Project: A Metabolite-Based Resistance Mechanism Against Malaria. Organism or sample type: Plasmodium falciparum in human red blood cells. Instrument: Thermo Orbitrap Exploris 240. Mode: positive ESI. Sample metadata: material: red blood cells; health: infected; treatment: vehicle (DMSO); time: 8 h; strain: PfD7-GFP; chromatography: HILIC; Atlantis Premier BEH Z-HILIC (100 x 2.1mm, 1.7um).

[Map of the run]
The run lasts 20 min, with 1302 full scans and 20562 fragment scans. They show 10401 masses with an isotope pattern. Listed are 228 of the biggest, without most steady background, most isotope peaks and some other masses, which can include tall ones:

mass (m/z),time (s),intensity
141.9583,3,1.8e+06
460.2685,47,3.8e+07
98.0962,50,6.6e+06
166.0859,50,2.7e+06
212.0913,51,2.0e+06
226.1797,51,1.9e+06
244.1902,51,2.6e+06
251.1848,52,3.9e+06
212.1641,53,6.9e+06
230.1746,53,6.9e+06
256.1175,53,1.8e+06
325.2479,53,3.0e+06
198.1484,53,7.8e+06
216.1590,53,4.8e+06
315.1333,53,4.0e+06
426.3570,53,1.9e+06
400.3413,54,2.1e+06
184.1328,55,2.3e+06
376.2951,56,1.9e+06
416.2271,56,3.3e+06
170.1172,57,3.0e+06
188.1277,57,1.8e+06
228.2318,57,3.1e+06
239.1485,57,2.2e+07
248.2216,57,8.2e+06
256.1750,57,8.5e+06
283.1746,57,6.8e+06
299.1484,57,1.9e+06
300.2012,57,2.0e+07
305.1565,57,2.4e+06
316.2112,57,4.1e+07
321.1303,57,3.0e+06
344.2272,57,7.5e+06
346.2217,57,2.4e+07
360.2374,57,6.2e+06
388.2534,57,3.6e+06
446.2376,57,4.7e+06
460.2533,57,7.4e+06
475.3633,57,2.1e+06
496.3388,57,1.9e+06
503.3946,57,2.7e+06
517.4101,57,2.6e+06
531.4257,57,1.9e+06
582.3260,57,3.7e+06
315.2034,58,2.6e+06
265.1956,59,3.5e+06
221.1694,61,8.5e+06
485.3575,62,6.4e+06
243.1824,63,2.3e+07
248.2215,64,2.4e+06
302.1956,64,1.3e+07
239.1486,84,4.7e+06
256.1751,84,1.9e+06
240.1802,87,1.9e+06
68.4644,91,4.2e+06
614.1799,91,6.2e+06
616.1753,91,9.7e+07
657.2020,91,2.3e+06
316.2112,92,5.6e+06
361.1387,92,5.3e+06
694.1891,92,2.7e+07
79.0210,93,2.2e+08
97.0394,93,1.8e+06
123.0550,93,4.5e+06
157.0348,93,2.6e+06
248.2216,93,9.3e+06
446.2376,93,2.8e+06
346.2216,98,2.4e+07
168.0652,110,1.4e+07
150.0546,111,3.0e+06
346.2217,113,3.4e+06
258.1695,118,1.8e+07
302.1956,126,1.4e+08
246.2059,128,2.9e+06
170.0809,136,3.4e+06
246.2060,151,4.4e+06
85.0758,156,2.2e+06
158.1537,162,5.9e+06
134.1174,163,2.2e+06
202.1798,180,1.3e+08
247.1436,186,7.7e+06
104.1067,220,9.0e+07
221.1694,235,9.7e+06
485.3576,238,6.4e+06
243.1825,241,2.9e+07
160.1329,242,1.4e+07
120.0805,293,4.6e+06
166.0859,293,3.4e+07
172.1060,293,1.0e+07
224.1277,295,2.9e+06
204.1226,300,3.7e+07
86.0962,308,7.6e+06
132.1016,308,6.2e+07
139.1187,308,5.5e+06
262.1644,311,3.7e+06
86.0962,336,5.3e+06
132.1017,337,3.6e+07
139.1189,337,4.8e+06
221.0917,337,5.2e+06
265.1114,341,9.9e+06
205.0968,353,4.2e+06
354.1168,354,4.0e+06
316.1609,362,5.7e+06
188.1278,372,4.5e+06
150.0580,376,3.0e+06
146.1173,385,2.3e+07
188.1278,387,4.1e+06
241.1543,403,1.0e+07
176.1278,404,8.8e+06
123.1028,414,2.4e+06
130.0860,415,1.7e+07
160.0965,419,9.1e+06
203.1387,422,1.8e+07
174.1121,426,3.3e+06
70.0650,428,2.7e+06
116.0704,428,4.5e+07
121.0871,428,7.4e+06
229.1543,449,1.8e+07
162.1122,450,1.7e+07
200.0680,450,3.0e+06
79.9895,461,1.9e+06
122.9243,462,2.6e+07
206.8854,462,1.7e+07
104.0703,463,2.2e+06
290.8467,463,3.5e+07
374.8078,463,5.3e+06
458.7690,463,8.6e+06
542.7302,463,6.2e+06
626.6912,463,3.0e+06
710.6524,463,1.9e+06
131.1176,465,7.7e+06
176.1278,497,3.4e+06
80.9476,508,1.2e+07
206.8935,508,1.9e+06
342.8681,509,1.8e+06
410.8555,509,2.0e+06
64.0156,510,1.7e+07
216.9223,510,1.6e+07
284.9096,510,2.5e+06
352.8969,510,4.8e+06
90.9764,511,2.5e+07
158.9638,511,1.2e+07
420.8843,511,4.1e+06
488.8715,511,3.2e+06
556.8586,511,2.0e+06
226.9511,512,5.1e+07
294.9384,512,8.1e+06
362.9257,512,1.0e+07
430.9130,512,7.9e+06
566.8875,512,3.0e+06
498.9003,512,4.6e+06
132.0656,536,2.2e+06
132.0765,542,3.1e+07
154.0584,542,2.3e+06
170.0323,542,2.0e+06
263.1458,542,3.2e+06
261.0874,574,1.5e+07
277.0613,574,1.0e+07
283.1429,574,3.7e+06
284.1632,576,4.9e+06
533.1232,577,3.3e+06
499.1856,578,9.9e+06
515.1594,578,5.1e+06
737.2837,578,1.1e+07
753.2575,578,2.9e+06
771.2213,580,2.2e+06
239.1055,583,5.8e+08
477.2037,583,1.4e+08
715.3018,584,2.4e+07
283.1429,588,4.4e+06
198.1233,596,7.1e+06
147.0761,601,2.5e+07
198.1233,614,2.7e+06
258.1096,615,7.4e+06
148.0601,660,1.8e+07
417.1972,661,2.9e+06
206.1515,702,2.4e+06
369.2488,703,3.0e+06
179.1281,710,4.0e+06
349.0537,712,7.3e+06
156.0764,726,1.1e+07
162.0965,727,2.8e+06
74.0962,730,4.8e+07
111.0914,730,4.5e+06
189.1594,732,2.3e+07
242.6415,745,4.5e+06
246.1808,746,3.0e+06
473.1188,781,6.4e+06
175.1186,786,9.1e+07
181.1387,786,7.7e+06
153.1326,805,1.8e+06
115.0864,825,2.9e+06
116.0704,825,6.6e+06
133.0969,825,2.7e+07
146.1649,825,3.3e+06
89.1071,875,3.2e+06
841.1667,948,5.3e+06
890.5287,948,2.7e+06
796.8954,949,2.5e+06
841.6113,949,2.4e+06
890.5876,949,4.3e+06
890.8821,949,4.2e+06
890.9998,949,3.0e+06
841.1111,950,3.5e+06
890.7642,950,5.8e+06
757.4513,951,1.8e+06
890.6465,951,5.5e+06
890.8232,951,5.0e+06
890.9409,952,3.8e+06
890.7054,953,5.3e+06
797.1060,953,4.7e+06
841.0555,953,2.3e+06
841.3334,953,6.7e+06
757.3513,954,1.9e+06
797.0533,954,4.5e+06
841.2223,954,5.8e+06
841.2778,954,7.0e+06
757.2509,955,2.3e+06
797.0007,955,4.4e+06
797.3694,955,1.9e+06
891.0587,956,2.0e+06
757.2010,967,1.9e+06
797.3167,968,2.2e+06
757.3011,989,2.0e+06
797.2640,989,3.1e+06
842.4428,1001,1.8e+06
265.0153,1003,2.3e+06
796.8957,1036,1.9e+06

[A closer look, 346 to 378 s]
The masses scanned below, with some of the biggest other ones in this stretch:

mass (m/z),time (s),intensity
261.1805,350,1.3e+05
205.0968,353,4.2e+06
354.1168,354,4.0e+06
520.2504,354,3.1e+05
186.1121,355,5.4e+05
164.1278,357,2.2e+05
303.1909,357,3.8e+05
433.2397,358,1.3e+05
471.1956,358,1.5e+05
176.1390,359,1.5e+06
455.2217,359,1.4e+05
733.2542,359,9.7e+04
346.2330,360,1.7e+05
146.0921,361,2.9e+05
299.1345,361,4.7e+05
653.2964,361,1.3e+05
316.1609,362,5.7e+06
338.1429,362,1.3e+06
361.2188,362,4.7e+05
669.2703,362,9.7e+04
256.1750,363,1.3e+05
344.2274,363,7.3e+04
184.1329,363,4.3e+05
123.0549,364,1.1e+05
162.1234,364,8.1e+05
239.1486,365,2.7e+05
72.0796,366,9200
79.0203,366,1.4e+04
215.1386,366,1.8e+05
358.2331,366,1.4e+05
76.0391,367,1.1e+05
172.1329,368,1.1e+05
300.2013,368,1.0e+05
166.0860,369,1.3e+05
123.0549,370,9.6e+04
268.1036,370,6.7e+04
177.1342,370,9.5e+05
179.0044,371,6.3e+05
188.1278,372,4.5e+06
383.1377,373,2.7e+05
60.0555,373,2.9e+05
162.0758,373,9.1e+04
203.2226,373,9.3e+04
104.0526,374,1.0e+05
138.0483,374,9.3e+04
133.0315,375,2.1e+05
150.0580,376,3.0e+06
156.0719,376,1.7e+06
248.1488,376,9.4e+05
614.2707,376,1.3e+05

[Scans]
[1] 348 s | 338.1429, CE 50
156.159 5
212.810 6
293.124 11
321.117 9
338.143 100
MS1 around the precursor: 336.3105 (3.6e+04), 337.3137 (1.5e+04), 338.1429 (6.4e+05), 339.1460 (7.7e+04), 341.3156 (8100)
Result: The ion is C12H21N5NaO5+. This scan alone may not settle the call.

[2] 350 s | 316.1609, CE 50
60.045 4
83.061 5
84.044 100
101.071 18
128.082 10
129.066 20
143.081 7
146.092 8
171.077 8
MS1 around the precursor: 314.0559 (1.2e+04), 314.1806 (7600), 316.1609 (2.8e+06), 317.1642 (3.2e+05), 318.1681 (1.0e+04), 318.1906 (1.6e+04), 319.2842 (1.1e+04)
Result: Elutes with scan 1, and the two masses fit one molecule, C12H21N5O5, as [M+Na]+ there and [M+H]+ here. Likely N2-Acetyl-glutaminyl-glutamamide, CC(=O)NC(CCC(N)=O)C(=O)NC(CCC(N)=O)C(N)=O or a close isomer (C12H21N5O5, [M+H]+). Estimated probability 0.78.
Annotated peaks:
60.045 C2H6NO+
83.061 C4H7N2+
84.044 C4H6NO+
101.071 C4H9N2O+
128.082 C5H10N3O+
129.066 C5H9N2O2+
143.081 C6H11N2O2+
146.092 C5H12N3O2+
171.077 C7H11N2O3+

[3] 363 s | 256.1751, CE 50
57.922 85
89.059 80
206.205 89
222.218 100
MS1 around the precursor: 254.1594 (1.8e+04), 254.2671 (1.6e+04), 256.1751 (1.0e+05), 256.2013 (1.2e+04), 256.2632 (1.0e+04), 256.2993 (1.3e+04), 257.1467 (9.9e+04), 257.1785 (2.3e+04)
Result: The ion is C10H26NO6+. This ion alone may not settle the call. Much of the strong signal is not assigned to this ion.

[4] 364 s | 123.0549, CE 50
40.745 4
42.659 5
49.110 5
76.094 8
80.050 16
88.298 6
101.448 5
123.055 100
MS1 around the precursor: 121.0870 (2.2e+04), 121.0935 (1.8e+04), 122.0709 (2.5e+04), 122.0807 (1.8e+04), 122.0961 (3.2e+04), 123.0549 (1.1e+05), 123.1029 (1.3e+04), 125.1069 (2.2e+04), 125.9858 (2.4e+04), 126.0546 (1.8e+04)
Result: The ion is C6H7N2O+. This scan alone may not settle the call.

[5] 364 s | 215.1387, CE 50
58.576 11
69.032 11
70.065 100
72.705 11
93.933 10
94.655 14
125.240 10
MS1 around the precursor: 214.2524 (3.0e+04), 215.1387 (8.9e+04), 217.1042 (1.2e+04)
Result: Ion C10H19N2O3+, likely [M+H]+ of C10H18N2O3; structure open. Estimated probability 0.79.
Annotated peaks:
70.065 C4H8N+

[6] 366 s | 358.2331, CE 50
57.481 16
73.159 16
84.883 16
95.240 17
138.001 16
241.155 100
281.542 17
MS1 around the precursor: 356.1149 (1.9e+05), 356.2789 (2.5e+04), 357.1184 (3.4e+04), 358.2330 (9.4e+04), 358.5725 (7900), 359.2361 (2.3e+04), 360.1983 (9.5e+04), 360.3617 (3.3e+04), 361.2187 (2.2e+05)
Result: Ion formula probably C17H32N3O5+. This scan alone may not settle the call. Estimated probability 0.87.
Annotated peaks:
241.155 C12H21N2O3+

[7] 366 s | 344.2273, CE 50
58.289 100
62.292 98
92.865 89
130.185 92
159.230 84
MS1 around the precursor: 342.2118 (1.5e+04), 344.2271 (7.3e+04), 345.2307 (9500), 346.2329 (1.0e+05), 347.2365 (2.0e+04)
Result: Ion formula probably C14H34NO8+. This scan alone may not settle the call. Much of the strong signal is not assigned to this ion.

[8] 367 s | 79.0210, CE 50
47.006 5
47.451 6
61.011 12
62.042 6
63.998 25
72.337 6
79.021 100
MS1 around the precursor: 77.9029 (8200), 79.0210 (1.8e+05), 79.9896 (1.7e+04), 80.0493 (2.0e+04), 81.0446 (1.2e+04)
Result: [M+H]+ of C2H6OS; a weak lead is Dimethyl sulfoxide, C[S+](C)[O-] or something close to it. Estimated probability 0.64.
Annotated peaks:
61.011 C2H5S+ (H2O lost)
79.021 C2H7OS+ precursor
Ranked candidates for C2H6OS [M+H]+:
Dimethyl sulfoxide, C[S+](C)[O-], p=0.48
2-Mercaptoethanol, OCCS, p=0.10
something else, p=0.42

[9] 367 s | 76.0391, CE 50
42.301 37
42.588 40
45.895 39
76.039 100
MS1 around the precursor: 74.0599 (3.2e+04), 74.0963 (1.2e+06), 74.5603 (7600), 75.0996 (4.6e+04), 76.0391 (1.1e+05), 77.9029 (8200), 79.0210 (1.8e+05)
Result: The ion is C2H6NO2+. This scan alone may not settle the call. Much of the strong signal is not assigned to this ion.

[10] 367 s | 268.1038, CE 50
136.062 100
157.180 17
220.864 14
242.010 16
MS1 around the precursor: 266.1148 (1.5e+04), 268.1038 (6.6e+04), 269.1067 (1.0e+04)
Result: Ion formula probably C10H14N5O4+. Estimated probability 0.73.
Annotated peaks:
136.062 C5H6N5+
Ranked candidates for C10H13N5O4 [M+H]+:
2-(hydroxymethyl)-5-(2-imino-1H-purin-9-yl)oxolane-3,4-diol, N=c1nc2c(c[nH]1)ncn2C1OC(CO)C(O)C1O, p=0.15
Adenosine, Nc1ncnc2c1ncn2C1OC(CO)C(O)C1O, p=0.04
2-(6-aminopurin-9-yl)oxane-3,4,5-triol, Nc1ncnc2c1ncn2C1OCC(O)C(O)C1O, p=0.04
something else, p=0.77

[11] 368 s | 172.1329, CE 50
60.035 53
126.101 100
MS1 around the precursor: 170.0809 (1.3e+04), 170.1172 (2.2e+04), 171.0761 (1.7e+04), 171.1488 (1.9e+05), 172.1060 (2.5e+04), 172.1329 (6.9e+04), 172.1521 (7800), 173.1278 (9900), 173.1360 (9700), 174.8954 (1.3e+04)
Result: The ion is C9H18NO2+. This scan alone may not settle the call. Much of the strong signal is not assigned to this ion.

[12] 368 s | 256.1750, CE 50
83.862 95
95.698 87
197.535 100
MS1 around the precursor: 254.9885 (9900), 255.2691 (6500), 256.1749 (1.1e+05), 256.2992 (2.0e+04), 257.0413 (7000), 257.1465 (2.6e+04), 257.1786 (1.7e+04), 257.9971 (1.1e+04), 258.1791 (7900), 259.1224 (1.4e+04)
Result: The ion is C10H26NO6+. This ion alone may not settle the call. Much of the strong signal is not assigned to this ion.

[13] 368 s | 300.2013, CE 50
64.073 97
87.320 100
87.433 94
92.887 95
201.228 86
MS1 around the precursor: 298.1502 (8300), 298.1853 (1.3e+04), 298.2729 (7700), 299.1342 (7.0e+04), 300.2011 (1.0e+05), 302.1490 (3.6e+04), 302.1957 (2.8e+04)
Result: Ion formula probably C12H30NO7+. This scan alone may not settle the call. Much of the strong signal is not assigned to this ion.

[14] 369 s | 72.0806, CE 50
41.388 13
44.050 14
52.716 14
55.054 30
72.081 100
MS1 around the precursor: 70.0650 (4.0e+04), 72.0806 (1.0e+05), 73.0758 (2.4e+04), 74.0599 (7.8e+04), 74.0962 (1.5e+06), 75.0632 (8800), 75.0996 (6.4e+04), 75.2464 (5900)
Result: Ion C4H10N+, likely [M+H]+ of C4H9N; structure open. Estimated probability 0.88.
Annotated peaks:
44.050 C2H6N+ (C2H4 lost)
55.054 C4H7+ (NH3 lost)
72.081 C4H10N+ precursor
Ranked candidates:
Pyrrolidine, C1CCNC1 as [M+H]+, p=0.22
1-aminobutan-2-ol, CCC(O)CN as [M+H-H2O]+, p=0.03
something else, p=0.75

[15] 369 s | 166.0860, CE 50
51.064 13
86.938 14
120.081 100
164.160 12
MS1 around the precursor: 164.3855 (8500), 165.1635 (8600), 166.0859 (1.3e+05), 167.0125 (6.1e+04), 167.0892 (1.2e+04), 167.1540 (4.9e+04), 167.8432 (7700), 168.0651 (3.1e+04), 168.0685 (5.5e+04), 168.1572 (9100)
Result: Ion C9H12NO2+, likely [M+H]+ of C9H11NO2; structure open. Estimated probability 0.84.
Annotated peaks:
120.081 C8H10N+ (CH2O2 lost)
Ranked candidates for C9H11NO2 [M+H]+:
Phenylalanine, NC(Cc1ccccc1)C(=O)O, p=0.14
something else, p=0.86

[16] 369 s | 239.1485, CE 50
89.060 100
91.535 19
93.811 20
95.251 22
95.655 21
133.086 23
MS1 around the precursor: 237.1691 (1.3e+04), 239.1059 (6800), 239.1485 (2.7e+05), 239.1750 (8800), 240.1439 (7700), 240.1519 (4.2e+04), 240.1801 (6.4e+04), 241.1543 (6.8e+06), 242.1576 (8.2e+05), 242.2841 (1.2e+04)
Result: The ion is C10H23O6+. This scan alone may not settle the call. Estimated probability 0.96.
Annotated peaks:
89.060 C4H9O2+
133.086 C6H13O3+
Ranked candidates for C10H22O6 [M+H]+:
pentaethylene glycol, OCCOCCOCCOCCOCCO, p=0.32
something else, p=0.68

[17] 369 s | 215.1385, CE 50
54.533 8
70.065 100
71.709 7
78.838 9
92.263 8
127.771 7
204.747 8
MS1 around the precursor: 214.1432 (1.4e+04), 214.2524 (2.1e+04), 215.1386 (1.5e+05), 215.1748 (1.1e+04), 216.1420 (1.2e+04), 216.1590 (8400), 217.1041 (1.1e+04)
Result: Ion C10H19N2O3+, likely [M+H]+ of C10H18N2O3; structure open. This scan alone may not settle the call. Estimated probability 0.72.
Annotated peaks:
70.065 C4H8N+

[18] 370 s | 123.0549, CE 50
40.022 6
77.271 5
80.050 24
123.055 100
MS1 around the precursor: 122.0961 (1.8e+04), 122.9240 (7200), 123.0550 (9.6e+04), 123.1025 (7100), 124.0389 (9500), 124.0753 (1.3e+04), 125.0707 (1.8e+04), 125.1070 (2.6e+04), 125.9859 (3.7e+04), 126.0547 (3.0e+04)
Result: Ion C6H7N2O+, likely [M+H]+ of C6H6N2O; structure open. This scan alone may not settle the call. Estimated probability 0.82.
Annotated peaks:
80.050 C5H6N+ (HNCO lost)
123.055 C6H7N2O+ precursor
Ranked candidates for C6H6N2O [M+H]+:
Nicotinamide, NC(=O)c1cccnc1, p=0.39
Isonicotinamide, NC(=O)c1ccncc1, p=0.07
4H-pyrrolo[1,2-e][1,2,5]oxadiazine, C1=NOc2cccn2C1, p=0.06
something else, p=0.48

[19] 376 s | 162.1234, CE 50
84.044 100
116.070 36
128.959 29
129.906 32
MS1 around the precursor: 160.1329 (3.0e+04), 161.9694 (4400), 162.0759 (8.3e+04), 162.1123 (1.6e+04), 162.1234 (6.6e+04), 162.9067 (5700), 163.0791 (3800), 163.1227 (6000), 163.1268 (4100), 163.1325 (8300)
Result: The ion is C6H16N3O2+. Estimated probability 0.94.
Annotated peaks:
84.044 C4H6NO+
116.070 C5H10NO2+ (CH6N2 lost)

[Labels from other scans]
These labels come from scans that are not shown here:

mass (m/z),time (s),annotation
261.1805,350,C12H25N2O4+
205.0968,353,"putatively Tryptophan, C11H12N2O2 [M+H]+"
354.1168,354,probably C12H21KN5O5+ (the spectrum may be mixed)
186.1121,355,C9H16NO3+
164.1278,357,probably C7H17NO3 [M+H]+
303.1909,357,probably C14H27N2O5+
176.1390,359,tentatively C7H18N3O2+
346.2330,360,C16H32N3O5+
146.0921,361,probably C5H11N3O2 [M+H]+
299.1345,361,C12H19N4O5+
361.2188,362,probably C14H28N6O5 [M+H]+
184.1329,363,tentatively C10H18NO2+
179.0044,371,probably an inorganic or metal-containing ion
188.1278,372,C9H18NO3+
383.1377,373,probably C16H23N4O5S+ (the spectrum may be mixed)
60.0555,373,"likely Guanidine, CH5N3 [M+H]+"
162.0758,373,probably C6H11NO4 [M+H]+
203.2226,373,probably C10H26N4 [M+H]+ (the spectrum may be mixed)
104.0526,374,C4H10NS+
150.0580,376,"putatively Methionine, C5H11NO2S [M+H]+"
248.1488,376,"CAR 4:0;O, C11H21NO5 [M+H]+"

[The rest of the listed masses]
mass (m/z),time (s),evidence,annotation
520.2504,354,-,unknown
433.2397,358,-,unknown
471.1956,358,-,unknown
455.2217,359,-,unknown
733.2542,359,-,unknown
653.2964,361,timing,probably [2M+Na]+ of the molecule that gives 316.1609 (likely N2-Acetyl-glutaminyl-glutamamide or an isomer)
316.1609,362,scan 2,"likely N2-Acetyl-glutaminyl-glutamamide or an isomer, C12H21N5O5 [M+H]+"
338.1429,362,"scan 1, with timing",probably [M+Na]+ of the molecule that gives 316.1609 (likely N2-Acetyl-glutaminyl-glutamamide or an isomer)
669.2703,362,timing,probably [2M+K]+ of the molecule that gives 316.1609 (likely N2-Acetyl-glutaminyl-glutamamide or an isomer)
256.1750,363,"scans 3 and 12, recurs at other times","probably C10H26NO6+ (the spectrum may be mixed) (perhaps background, or a peak's tail)"
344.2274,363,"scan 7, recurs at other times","tentatively C14H34NO8+ (the spectrum may be mixed) (perhaps background, or a peak's tail)"
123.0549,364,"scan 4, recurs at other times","probably C6H7N2O+ (perhaps background, or a peak's tail)"
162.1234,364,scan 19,C6H16N3O2+
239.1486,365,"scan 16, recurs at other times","probably C10H23O6+ (perhaps background, or a peak's tail)"
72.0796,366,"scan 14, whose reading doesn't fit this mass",unknown
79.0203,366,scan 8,"tentatively Dimethyl sulfoxide or an isomer, C2H6OS [M+H]+, usually a lab contaminant"
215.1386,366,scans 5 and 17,probably C10H18N2O3 [M+H]+
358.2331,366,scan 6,tentatively C17H32N3O5+
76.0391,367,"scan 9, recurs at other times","probably C2H6NO2+ (the spectrum may be mixed) (perhaps background, or a peak's tail)"
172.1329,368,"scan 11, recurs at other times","probably C9H18NO2+ (the spectrum may be mixed) (perhaps background, or a peak's tail)"
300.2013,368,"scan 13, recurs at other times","tentatively C12H30NO7+ (the spectrum may be mixed) (perhaps background, or a peak's tail)"
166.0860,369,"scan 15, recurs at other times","probably C9H11NO2 [M+H]+ (perhaps background, or a peak's tail)"
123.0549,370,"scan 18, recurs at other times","probably C6H6N2O [M+H]+ (perhaps background, or a peak's tail)"
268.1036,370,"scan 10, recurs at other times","tentatively C10H14N5O4+ (perhaps background, or a peak's tail)"
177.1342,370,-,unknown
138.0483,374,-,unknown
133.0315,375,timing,probably [M+H-NH3]+ of the molecule that gives 150.0580 (putatively Methionine)
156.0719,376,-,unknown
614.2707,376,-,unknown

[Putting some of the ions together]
- At 362 s, 4 masses probably come from one molecule, likely N2-Acetyl-glutaminyl-glutamamide or an isomer (C12H21N5O5): 316.1609 [M+H]+, 338.1429 [M+Na]+, 653.2964 [2M+Na]+ and 669.2703 [2M+K]+.
- At 376 s, 2 masses probably come from one molecule, putatively Methionine (C5H11NO2S): 150.0580 [M+H]+ and 133.0315 [M+H-NH3]+.